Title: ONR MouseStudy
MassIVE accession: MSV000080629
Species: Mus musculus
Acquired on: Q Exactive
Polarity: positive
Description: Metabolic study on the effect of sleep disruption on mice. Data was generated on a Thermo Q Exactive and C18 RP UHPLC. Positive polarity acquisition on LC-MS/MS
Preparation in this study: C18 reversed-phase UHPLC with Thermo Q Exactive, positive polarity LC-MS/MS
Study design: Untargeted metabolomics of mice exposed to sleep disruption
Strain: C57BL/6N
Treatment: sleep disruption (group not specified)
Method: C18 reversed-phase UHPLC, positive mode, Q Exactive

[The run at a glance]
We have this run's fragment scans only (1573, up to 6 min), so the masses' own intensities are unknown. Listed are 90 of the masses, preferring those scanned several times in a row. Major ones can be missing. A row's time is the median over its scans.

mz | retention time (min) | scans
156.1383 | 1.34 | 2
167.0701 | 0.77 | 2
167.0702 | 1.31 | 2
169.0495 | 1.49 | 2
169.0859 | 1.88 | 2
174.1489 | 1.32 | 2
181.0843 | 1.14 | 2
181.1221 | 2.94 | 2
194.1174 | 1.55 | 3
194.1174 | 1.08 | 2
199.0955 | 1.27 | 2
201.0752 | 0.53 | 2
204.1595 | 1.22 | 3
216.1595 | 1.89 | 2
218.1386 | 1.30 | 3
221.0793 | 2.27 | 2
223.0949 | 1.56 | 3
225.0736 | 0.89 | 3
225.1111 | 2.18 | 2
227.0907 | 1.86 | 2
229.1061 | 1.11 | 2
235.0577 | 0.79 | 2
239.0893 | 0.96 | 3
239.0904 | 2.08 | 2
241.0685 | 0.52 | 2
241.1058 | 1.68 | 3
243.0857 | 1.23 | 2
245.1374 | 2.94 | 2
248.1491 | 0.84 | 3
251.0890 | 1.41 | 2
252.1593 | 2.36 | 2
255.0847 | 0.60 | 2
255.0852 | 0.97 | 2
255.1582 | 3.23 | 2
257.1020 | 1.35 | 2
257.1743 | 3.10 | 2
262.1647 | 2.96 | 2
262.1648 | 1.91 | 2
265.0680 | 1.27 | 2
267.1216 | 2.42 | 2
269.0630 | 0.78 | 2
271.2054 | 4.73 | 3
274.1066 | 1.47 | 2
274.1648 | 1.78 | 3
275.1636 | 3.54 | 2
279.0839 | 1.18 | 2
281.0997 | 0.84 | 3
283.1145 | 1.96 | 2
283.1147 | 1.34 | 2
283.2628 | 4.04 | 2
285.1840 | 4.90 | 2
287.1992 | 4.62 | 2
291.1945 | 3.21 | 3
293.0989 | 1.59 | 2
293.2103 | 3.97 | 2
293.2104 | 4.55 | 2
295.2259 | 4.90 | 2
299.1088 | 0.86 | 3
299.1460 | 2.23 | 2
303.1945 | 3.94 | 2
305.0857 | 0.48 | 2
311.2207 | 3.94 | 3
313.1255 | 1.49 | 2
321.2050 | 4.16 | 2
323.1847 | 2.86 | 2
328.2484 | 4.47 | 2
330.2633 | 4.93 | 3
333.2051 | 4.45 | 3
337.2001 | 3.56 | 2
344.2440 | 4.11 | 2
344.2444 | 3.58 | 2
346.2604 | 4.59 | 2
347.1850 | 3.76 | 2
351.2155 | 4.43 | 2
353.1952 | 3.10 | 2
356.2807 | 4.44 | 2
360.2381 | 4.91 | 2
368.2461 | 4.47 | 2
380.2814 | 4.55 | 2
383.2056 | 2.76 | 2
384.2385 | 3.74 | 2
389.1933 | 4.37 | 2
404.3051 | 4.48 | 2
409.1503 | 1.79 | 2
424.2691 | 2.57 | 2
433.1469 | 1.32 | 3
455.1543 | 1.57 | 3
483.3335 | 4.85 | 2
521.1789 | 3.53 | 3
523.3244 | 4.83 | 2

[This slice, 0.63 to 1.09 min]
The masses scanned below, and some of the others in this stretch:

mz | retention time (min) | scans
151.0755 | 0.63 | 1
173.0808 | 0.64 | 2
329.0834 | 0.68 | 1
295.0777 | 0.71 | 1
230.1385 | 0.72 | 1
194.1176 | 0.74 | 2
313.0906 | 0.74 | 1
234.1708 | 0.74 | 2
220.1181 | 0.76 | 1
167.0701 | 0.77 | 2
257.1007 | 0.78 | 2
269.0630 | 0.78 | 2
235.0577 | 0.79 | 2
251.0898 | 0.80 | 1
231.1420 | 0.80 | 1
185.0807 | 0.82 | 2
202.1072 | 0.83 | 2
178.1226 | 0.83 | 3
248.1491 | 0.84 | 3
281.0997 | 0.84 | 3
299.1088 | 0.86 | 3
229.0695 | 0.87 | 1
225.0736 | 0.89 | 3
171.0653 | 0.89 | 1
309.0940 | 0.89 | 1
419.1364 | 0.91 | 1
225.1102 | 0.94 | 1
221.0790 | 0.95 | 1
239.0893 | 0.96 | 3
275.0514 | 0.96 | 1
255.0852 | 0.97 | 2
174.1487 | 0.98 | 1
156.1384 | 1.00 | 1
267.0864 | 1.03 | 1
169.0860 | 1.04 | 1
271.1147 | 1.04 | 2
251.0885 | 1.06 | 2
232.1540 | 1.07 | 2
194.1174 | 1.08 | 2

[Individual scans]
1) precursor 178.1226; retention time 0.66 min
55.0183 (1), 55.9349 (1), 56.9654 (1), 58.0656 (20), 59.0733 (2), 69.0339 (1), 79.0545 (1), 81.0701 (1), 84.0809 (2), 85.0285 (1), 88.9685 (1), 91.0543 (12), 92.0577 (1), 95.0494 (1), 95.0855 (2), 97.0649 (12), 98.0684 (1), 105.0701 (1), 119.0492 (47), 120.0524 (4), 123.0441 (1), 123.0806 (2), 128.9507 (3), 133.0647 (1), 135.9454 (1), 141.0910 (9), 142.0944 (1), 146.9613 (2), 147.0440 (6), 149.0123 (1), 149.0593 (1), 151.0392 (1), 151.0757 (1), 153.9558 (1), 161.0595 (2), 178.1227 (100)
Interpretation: Composition C11H16NO+; not identified further. Confidence 1.00.
Candidates for C11H16NO [M]+, with the chance of each: 34% (3-formylphenyl)methyl-trimethylazanium, C[N+](C)(C)Cc1cccc(C=O)c1; 27% (2-formylphenyl)methyl-trimethylazanium, C[N+](C)(C)Cc1ccccc1C=O; 16% trimethyl(phenacyl)azanium, C[N+](C)(C)CC(=O)c1ccccc1; 4% (4-formylphenyl)methyl-trimethylazanium, C[N+](C)(C)Cc1ccc(C=O)cc1; 19% something else
Peak assignments: 178.1227 C11H16NO+ (precursor); 123.0806 C8H11O+ (loss of C3H5N); 119.0492 C8H7O+ (loss of C3H9N); 97.0649 C6H9O+ (loss of C5H7N); 91.0543 C7H7+ (loss of C4H9NO); 58.0656 C3H8N+ (loss of C8H8O)

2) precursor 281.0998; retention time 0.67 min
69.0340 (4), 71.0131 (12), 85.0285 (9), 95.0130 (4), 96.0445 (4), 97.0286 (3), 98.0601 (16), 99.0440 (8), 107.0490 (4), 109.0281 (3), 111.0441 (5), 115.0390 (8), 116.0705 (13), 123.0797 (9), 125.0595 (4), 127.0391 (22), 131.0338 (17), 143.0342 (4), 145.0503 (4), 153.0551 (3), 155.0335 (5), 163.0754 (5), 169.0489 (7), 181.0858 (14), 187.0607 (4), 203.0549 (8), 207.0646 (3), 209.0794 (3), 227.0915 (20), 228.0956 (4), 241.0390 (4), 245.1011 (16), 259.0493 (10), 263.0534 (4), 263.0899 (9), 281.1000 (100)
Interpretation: Tentative composition C14H17O6+. A better scan would help confirm this. Confidence 0.72.
Peak assignments: 281.1000 C14H17O6+ (precursor); 263.0899 C14H15O5+ (loss of H2O); 227.0915 C11H15O5+ (loss of C3H2O); 209.0794 C11H13O4+ (loss of C3H4O2); 207.0646 C11H11O4+ (loss of C3H6O2); 203.0549 C8H11O6+ (loss of C6H6); 187.0607 C8H11O5+ (loss of C6H6O); 181.0858 C10H13O3+ (loss of C4H4O3); 169.0489 C8H9O4+ (loss of C6H8O2); 163.0754 C10H11O2+ (loss of C4H6O4); 155.0335 C7H7O4+ (loss of C7H10O2); 153.0551 C8H9O3+ (loss of C6H8O3); 145.0503 C6H9O4+ (loss of C8H8O2); 143.0342 C6H7O4+ (loss of C8H10O2); 131.0338 C5H7O4+ (loss of C9H10O2); 127.0391 C6H7O3+ (loss of C8H10O3); 125.0595 C7H9O2+ (loss of C7H8O4); 123.0797 C8H11O+ (loss of C6H6O5); 115.0390 C5H7O3+ (loss of C9H10O3); 111.0441 C6H7O2+ (loss of C8H10O4); 109.0281 C6H5O2+ (loss of C8H12O4); 107.0490 C7H7O+ (loss of C7H10O5); 99.0440 C5H7O2+ (loss of C9H10O4); 97.0286 C5H5O2+ (loss of C9H12O4); 95.0130 C5H3O2+ (loss of C9H14O4); 85.0285 C4H5O2+ (loss of C10H12O4); 71.0131 C3H3O2+; 69.0340 C4H5O+

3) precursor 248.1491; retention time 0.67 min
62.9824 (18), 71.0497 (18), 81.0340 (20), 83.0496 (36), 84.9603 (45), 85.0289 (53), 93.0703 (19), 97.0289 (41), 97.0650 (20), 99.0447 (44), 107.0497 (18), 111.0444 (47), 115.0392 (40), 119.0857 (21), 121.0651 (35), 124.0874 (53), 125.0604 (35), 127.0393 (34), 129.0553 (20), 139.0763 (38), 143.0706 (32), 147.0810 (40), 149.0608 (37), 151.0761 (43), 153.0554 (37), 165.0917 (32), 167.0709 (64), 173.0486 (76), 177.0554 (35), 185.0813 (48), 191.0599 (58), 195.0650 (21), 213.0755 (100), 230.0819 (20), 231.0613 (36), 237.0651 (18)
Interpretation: Composition C11H22NO5+; not identified further. Another ion of the same compound would help confirm this. Confidence 0.94.
Peak assignments: 185.0813 C9H13O4+; 167.0709 C9H11O3+; 165.0917 C10H13O2+; 153.0554 C8H9O3+; 151.0761 C9H11O2+; 149.0608 C9H9O2+; 147.0810 C10H11O+; 143.0706 C7H11O3+ (loss of C4H11NO2); 139.0763 C8H11O2+; 129.0553 C6H9O3+ (loss of C5H13NO2); 127.0393 C6H7O3+; 125.0604 C7H9O2+; 121.0651 C8H9O+; 119.0857 C9H11+; 115.0392 C5H7O3+ (loss of C6H15NO2); 111.0444 C6H7O2+; 107.0497 C7H7O+; 99.0447 C5H7O2+ (loss of C6H15NO3); 97.0650 C6H9O+ (loss of C5H13NO4); 97.0289 C5H5O2+; 93.0703 C7H9+; 85.0289 C4H5O2+ (loss of C7H17NO3); 83.0496 C5H7O+ (loss of C6H15NO4); 81.0340 C5H5O+; 71.0497 C4H7O+ (loss of C7H15NO4)

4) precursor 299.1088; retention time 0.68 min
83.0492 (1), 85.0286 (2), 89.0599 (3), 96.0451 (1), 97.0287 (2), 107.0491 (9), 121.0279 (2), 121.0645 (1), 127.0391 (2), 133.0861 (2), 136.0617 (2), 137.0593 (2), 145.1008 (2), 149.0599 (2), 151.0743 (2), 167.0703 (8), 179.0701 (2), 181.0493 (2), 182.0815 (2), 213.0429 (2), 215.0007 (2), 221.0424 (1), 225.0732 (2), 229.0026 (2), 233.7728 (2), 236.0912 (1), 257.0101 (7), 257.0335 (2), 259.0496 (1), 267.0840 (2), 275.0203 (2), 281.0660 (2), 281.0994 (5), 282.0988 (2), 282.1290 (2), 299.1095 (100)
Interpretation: Ion C12H20NaO7+, likely [M+Na]+ of C12H20O7; structure open. Another ion of the same compound would help confirm this. Confidence 0.74.
Peak assignments: 299.1095 C12H20NaO7+ (precursor); 281.0994 C12H18NaO6+ (loss of H2O); 267.0840 C11H16NaO6+ (loss of CH4O); 225.0732 C9H14NaO5+ (loss of C3H6O2); 181.0493 C9H9O4+; 179.0701 C10H11O3+; 167.0703 C9H11O3+; 151.0743 C9H11O2+; 149.0599 C9H9O2+; 145.1008 C11H13+; 137.0593 C8H9O2+; 127.0391 C6H7O3+ (loss of C6H13NaO4); 121.0645 C8H9O+; 121.0279 C7H5O2+; 107.0491 C7H7O+; 97.0287 C5H5O2+; 89.0599 C4H9O2+; 85.0286 C4H5O2+; 83.0492 C5H7O+

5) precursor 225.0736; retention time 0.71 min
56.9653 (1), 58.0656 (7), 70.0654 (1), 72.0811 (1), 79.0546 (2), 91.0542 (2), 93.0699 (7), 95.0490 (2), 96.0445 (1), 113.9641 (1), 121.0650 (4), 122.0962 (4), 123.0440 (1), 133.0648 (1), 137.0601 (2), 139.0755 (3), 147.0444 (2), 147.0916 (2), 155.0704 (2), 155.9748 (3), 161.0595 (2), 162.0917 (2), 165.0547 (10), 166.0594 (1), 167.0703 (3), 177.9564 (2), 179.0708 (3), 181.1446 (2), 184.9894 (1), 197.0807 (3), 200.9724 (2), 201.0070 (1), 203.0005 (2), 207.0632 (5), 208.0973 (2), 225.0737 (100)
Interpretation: Tentative composition C9H14NaO5+. Another ion of the same compound would help confirm this. Confidence 0.87.
Peak assignments: 225.0737 C9H14NaO5+ (precursor); 207.0632 C9H12NaO4+ (loss of H2O); 167.0703 C9H11O3+; 165.0547 C9H9O3+; 155.0704 C8H11O3+ (loss of CH3NaO2); 147.0444 C9H7O2+; 139.0755 C8H11O2+ (loss of CH3NaO3); 137.0601 C8H9O2+; 133.0648 C9H9O+; 123.0440 C7H7O2+; 121.0650 C8H9O+; 95.0490 C6H7O+ (loss of C3H7NaO4); 93.0699 C7H9+ (loss of C2H5NaO5); 91.0542 C7H7+; 79.0546 C6H7+ (loss of C3H7NaO5)

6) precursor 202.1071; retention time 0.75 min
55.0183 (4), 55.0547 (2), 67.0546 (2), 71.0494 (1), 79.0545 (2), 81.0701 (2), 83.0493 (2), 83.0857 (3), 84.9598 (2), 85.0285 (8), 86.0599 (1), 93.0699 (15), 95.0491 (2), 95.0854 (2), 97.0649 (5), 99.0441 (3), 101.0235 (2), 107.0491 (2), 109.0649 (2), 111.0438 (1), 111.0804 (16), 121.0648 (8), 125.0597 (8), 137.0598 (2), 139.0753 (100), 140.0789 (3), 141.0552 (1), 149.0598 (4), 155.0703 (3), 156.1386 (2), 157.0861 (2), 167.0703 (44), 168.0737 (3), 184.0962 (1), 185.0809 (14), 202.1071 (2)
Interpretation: Composition C9H16NO4+; not identified further. Confidence 1.00.
Peak assignments: 202.1071 C9H16NO4+ (precursor); 185.0809 C9H13O4+ (loss of NH3); 167.0703 C9H11O3+ (loss of H2O + NH3); 139.0753 C8H11O2+ (loss of CH5NO2); 125.0597 C7H9O2+ (loss of C2H7NO2); 121.0648 C8H9O+; 111.0804 C7H11O+ (loss of C2H5NO3); 97.0649 C6H9O+ (loss of C3H7NO3); 93.0699 C7H9+ (loss of C2H7NO4); 85.0285 C4H5O2+ (loss of C5H11NO2); 55.0183 C3H3O+ (loss of C6H13NO3)

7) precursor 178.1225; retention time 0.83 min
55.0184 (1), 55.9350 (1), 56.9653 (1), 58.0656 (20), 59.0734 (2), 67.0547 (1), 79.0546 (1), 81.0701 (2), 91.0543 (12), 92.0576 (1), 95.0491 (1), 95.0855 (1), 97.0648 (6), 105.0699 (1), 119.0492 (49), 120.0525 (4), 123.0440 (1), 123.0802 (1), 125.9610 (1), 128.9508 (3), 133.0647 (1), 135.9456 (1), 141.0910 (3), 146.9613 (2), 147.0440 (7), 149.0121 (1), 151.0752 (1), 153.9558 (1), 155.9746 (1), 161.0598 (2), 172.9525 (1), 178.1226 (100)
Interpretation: Composition C11H16NO+; not identified further. Confidence 1.00.
Candidates for C11H16NO [M]+, with the chance of each: 34% (3-formylphenyl)methyl-trimethylazanium, C[N+](C)(C)Cc1cccc(C=O)c1; 27% (2-formylphenyl)methyl-trimethylazanium, C[N+](C)(C)Cc1ccccc1C=O; 16% trimethyl(phenacyl)azanium, C[N+](C)(C)CC(=O)c1ccccc1; 4% (4-formylphenyl)methyl-trimethylazanium, C[N+](C)(C)Cc1ccc(C=O)cc1; 19% something else
Peak assignments: 178.1226 C11H16NO+ (precursor); 119.0492 C8H7O+ (loss of C3H9N); 97.0648 C6H9O+ (loss of C5H7N); 91.0543 C7H7+ (loss of C4H9NO); 58.0656 C3H8N+ (loss of C8H8O)

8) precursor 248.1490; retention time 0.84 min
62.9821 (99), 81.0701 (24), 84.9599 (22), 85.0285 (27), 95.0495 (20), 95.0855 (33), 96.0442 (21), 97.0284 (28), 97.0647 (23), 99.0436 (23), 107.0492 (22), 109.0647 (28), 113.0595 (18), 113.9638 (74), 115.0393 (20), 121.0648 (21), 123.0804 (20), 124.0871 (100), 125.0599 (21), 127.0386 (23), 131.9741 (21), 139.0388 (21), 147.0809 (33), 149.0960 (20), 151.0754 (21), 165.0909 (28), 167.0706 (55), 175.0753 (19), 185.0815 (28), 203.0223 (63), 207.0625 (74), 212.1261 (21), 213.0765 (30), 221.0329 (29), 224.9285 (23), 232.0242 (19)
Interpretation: Tentative composition C11H22NO5+. Another ion of the same compound would help confirm this. Confidence 0.75.
Peak assignments: 185.0815 C9H13O4+; 167.0706 C9H11O3+; 165.0909 C10H13O2+; 151.0754 C9H11O2+; 149.0960 C10H13O+; 147.0809 C10H11O+; 127.0386 C6H7O3+; 125.0599 C7H9O2+; 123.0804 C8H11O+; 121.0648 C8H9O+; 115.0393 C5H7O3+ (loss of C6H15NO2); 113.0595 C6H9O2+ (loss of C5H13NO3); 109.0647 C7H9O+; 107.0492 C7H7O+; 99.0436 C5H7O2+ (loss of C6H15NO3); 97.0647 C6H9O+ (loss of C5H13NO4); 97.0284 C5H5O2+; 96.0442 C5H6NO+; 95.0855 C7H11+ (loss of C4H11NO5); 95.0495 C6H7O+; 85.0285 C4H5O2+ (loss of C7H17NO3); 81.0701 C6H9+ (loss of C5H13NO5)

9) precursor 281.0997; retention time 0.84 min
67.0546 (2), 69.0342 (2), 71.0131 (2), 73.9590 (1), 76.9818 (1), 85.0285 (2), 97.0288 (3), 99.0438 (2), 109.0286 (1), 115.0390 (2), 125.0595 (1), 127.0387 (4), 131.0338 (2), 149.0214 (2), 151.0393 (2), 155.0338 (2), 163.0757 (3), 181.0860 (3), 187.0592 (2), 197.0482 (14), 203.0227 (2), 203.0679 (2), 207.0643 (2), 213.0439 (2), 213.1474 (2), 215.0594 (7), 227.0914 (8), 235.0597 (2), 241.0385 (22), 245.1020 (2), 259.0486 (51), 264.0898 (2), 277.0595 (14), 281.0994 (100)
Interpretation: Tentative composition C10H13N6O4+. A better scan would help confirm this.

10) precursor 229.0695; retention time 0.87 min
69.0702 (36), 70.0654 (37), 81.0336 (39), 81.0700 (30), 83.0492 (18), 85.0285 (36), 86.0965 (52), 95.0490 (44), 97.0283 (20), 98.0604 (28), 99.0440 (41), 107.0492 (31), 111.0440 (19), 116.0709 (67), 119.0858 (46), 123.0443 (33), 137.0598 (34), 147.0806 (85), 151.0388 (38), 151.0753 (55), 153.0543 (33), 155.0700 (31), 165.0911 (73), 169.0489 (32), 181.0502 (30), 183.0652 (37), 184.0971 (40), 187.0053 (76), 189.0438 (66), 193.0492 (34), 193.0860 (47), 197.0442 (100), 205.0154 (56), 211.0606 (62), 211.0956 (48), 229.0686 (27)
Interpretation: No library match. Formula: undetermined. Neutral losses: H2O to 211.0606, CH4O to 197.0442, 2 H2O to 193.0492, CH2O2 to 183.0652. Low-mass fragments fit 85.0285 C4H5O2+, 81.0700 C6H9+, 70.0654 C4H8N+, 69.0702 C5H9+. Often a marker: 70.0654 (proline immonium); isomers are possible.

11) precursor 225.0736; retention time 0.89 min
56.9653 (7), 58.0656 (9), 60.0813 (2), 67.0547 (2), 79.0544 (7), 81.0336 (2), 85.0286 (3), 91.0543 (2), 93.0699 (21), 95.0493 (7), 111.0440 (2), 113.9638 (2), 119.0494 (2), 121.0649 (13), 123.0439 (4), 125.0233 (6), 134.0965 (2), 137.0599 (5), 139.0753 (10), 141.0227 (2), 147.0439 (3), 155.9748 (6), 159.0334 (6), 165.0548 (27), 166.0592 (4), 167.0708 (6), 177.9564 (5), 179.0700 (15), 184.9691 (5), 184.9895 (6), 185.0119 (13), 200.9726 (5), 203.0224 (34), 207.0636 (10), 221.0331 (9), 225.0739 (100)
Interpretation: Tentative composition C9H14NaO5+. Another ion of the same compound would help confirm this.

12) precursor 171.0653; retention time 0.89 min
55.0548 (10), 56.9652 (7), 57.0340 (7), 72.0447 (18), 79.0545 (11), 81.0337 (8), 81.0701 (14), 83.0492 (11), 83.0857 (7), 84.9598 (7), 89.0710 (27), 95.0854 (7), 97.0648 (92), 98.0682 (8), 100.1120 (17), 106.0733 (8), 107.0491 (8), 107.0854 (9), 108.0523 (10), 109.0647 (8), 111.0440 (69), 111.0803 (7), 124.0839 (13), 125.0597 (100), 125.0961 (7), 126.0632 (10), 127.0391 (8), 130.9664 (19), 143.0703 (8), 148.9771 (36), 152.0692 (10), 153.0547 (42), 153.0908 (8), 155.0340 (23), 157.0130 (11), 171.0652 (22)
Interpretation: Ion C8H11O4+, likely [M+H]+ of C8H10O4; structure open. Confidence 0.89.
Peak assignments: 171.0652 C8H11O4+ (precursor); 155.0340 C7H7O4+ (loss of CH4); 153.0547 C8H9O3+ (loss of H2O); 143.0703 C7H11O3+ (loss of CO); 127.0391 C6H7O3+ (loss of C2H4O); 125.0597 C7H9O2+ (loss of CH2O2); 111.0440 C6H7O2+ (loss of C2H4O2); 109.0647 C7H9O+ (loss of CH2O3); 107.0491 C7H7O+ (loss of CH2O2 + H2O); 97.0648 C6H9O+ (loss of C2H2O3); 83.0857 C6H11+ (loss of C2O4); 83.0492 C5H7O+ (loss of C3H4O3); 81.0701 C6H9+ (loss of C2H2O4); 81.0337 C5H5O+ (loss of C3H6O3); 79.0545 C6H7+ (loss of C2H4O4); 57.0340 C3H5O+ (loss of C5H6O3); 55.0548 C4H7+ (loss of C4H4O4)

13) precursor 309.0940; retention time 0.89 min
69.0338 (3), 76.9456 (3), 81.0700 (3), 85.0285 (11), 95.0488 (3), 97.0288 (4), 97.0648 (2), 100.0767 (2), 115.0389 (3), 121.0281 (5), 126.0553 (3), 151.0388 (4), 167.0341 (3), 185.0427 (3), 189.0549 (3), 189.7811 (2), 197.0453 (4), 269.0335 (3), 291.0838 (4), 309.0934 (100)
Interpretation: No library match. Formula: undetermined. Neutral losses: H2O to 291.0838. Low-mass fragments fit 115.0389 C5H7O3+, 100.0767 C5H10NO+, 85.0285 C4H5O2+, 81.0700 C6H9+.

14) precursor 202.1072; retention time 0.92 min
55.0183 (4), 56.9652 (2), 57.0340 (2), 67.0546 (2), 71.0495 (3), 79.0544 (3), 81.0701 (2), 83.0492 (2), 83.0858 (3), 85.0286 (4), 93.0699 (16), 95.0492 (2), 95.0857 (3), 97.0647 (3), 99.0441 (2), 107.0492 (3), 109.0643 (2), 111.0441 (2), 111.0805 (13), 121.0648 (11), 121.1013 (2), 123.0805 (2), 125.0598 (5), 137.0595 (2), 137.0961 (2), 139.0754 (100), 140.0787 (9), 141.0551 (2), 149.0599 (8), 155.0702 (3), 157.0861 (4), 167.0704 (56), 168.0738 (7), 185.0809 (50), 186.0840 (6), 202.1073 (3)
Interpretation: Ion C9H16NO4+, likely [M+NH4]+ of C9H12O4; structure open. Confidence 0.99.
Candidates for C9H12O4 [M+NH4]+, with the chance of each: 7% 6-(5-oxooxolan-2-yl)oxan-2-one, O=C1CCCC(C2CCC(=O)O2)O1; 3% CC1(C2CCC(=O)O2)CCC(=O)O1 (in silico); 90% something else
Peak assignments: 202.1073 C9H16NO4+ (precursor); 185.0809 C9H13O4+ (loss of NH3); 167.0704 C9H11O3+ (loss of H2O + NH3); 157.0861 C8H13O3+ (loss of CH3NO); 149.0599 C9H9O2+ (loss of 2 H2O + NH3); 139.0754 C8H11O2+ (loss of CH5NO2); 125.0598 C7H9O2+ (loss of C2H7NO2); 121.0648 C8H9O+; 111.0805 C7H11O+ (loss of C2H5NO3); 93.0699 C7H9+ (loss of C2H7NO4)

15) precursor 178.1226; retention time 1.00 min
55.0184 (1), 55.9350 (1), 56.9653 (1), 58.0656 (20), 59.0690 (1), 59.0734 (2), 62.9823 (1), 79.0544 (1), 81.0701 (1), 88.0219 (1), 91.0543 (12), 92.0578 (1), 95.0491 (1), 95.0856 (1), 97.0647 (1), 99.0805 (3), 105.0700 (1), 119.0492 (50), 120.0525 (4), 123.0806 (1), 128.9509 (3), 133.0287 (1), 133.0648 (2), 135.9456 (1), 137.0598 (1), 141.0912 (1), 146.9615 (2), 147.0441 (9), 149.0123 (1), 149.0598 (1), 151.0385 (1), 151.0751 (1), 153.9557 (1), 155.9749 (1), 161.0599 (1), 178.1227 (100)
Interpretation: Composition C11H16NO+; not identified further. Confidence 1.00.
Candidates for C11H16NO [M]+, with the chance of each: 17% (3-formylphenyl)methyl-trimethylazanium, C[N+](C)(C)Cc1cccc(C=O)c1; 17% (2-formylphenyl)methyl-trimethylazanium, C[N+](C)(C)Cc1ccccc1C=O; 16% trimethyl(phenacyl)azanium, C[N+](C)(C)CC(=O)c1ccccc1; 4% (4-formylphenyl)methyl-trimethylazanium, C[N+](C)(C)Cc1ccc(C=O)cc1; 46% something else
Peak assignments: 178.1227 C11H16NO+ (precursor); 119.0492 C8H7O+ (loss of C3H9N); 99.0805 C6H11O+ (loss of C5H5N); 91.0543 C7H7+ (loss of C4H9NO); 58.0656 C3H8N+ (loss of C8H8O)

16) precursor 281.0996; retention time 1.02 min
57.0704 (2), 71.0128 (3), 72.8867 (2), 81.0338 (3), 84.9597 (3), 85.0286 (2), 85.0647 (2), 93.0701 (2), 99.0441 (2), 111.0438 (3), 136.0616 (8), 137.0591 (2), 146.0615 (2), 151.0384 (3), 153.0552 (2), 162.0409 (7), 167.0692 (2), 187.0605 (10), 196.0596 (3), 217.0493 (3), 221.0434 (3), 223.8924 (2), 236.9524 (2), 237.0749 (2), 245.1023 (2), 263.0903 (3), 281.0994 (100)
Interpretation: Ion C10H13N6O4+, likely [M+H]+ of C10H12N6O4; structure open. A better scan would help confirm this. Confidence 0.82.
Candidates for C10H12N6O4 [M+H]+, with the chance of each: 38% 3-hydroxy-2-(7H-purin-6-ylcarbamoylamino)butanoic acid, CC(O)C(NC(=O)Nc1ncnc2nc[nH]c12)C(=O)O; 62% something else
Peak assignments: 281.0994 C10H13N6O4+ (precursor); 263.0903 C10H11N6O3+ (loss of H2O); 187.0605 C9H7N4O+ (loss of CH6N2O3); 162.0409 C6H4N5O+ (loss of C4H9NO3); 111.0438 C6H7O2+ (loss of C4H6N6O2); 99.0441 C5H7O2+ (loss of C5H6N6O2); 85.0647 C5H9O+ (loss of C5H4N6O3); 85.0286 C4H5O2+ (loss of C6H8N6O2); 81.0338 C5H5O+; 71.0128 C3H3O2+; 57.0704 C4H9+

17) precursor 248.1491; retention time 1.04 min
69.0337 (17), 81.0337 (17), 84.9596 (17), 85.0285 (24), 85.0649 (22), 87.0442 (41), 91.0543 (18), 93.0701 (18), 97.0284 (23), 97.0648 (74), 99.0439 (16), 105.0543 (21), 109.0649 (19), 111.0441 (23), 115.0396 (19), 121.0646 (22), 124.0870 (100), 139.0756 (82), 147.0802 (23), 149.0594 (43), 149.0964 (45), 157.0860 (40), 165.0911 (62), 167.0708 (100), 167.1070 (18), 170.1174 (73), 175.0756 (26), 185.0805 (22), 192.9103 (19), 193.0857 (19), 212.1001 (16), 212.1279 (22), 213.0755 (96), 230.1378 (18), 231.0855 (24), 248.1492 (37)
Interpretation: Tentative composition C11H22NO5+. Confidence 0.81.
Peak assignments: 248.1492 C11H22NO5+ (precursor); 230.1378 C11H20NO4+ (loss of H2O); 212.1279 C11H18NO3+ (loss of 2 H2O); 185.0805 C9H13O4+; 170.1174 C9H16NO2+ (loss of C2H6O3); 167.1070 C10H15O2+; 167.0708 C9H11O3+; 165.0911 C10H13O2+; 157.0860 C8H13O3+ (loss of C3H9NO2); 149.0964 C10H13O+; 149.0594 C9H9O2+; 147.0802 C10H11O+; 139.0756 C8H11O2+; 121.0646 C8H9O+; 115.0396 C5H7O3+ (loss of C6H15NO2); 111.0441 C6H7O2+; 109.0649 C7H9O+; 105.0543 C4H9O3+ (loss of C7H13NO2); 99.0439 C5H7O2+ (loss of C6H15NO3); 97.0648 C6H9O+ (loss of C5H13NO4); 97.0284 C5H5O2+; 93.0701 C7H9+; 91.0543 C7H7+; 87.0442 C4H7O2+ (loss of C7H15NO3); 85.0649 C5H9O+ (loss of C6H13NO4); 85.0285 C4H5O2+ (loss of C7H17NO3); 81.0337 C5H5O+; 69.0337 C4H5O+ (loss of C7H17NO4)

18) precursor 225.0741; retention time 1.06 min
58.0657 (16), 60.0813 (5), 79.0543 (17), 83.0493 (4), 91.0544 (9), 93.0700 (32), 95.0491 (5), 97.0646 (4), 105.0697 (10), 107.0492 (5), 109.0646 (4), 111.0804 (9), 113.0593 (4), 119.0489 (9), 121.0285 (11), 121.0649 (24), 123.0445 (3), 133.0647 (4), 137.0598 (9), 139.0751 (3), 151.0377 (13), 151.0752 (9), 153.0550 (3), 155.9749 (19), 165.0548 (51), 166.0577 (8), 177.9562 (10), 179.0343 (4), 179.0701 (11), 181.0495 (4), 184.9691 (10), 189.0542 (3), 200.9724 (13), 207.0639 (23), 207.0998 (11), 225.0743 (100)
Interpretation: Tentative composition C11H13O5+. A better scan would help confirm this. Confidence 0.76.
Candidates for C11H12O5 [M+H]+, with the chance of each: 10% Elenolide, CC=C(C=O)C1CC(=O)OC=C1C(=O)OC; 5% COC(=O)C1=C(C(=O)OC)C2CC1C1OC21; 3% COC(=O)C1=COC2OCC3C4OC4C1C23; 82% something else
Peak assignments: 225.0743 C11H13O5+ (precursor); 207.0639 C11H11O4+ (loss of H2O); 189.0542 C11H9O3+ (loss of 2 H2O); 181.0495 C9H9O4+ (loss of C2H4O); 179.0701 C10H11O3+ (loss of CH2O2); 179.0343 C9H7O4+ (loss of C2H6O); 165.0548 C9H9O3+ (loss of C2H4O2); 153.0550 C8H9O3+ (loss of C3H4O2); 151.0752 C9H11O2+ (loss of C2H2O3); 139.0751 C8H11O2+ (loss of C3H2O3); 137.0598 C8H9O2+ (loss of C3H4O3); 133.0647 C9H9O+ (loss of C2H4O4); 123.0445 C7H7O2+ (loss of C4H6O3); 121.0649 C8H9O+ (loss of C3H4O4); 121.0285 C7H5O2+ (loss of C4H8O3); 119.0489 C8H7O+ (loss of C3H6O4); 113.0593 C6H9O2+ (loss of C5H4O3); 111.0804 C7H11O+ (loss of C4H2O4); 109.0646 C7H9O+ (loss of C4H4O4); 107.0492 C7H7O+ (loss of C4H6O4); 105.0697 C8H9+ (loss of C3H4O5); 97.0646 C6H9O+ (loss of C5H4O4); 95.0491 C6H7O+ (loss of C5H6O4); 93.0700 C7H9+ (loss of C4H4O5); 91.0544 C7H7+ (loss of C4H6O5); 83.0493 C5H7O+ (loss of C6H6O4); 79.0543 C6H7+ (loss of C5H6O5)

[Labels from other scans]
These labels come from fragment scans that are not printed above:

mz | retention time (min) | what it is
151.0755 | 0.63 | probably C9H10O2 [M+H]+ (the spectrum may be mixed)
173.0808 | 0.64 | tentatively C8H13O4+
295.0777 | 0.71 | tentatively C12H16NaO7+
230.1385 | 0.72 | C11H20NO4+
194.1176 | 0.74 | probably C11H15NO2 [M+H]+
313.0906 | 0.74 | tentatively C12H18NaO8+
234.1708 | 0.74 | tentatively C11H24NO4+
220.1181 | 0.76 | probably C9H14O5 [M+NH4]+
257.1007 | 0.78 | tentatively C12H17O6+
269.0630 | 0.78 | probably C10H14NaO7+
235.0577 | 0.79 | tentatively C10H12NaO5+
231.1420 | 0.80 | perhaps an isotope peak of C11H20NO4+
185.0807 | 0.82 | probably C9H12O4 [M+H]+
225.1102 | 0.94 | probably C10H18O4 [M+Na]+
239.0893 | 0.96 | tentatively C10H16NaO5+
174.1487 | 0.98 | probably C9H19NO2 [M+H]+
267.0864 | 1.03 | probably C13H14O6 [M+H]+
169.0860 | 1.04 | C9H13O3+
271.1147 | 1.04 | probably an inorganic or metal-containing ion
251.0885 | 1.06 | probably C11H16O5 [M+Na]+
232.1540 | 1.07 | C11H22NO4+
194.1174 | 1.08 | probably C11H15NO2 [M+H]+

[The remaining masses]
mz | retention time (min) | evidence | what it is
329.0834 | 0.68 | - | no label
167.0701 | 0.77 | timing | probably [M+H-H2O]+ of the molecule that gives 185.0807 (C9H12O4)
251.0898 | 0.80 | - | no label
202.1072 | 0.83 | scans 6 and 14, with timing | probably [M+NH4]+ of the molecule that gives 185.0807 (C9H12O4)
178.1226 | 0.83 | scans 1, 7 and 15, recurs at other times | C11H16NO+ (perhaps background, or a peak's tail)
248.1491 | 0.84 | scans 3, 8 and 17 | probably C11H22NO5+
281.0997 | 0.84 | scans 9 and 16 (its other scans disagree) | probably C10H12N6O4 [M+H]+
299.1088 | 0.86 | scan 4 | probably C12H20O7 [M+Na]+
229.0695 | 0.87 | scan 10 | no label
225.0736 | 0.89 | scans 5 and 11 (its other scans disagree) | tentatively C9H14NaO5+
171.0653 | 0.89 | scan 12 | probably C8H10O4 [M+H]+
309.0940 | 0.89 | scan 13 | no label
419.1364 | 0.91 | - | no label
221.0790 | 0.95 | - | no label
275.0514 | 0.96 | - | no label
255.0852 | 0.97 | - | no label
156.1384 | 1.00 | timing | probably [M+H-H2O]+ of the molecule that gives 174.1487 (C9H19NO2)

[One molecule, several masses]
- At 0.82 min, 3 masses probably come from one molecule, C9H12O4: 185.0807 [M+H]+, 202.1072 [M+NH4]+ and 167.0701 [M+H-H2O]+.
- At 0.98 min, 2 masses probably come from one molecule, C9H19NO2: 174.1487 [M+H]+ and 156.1384 [M+H-H2O]+.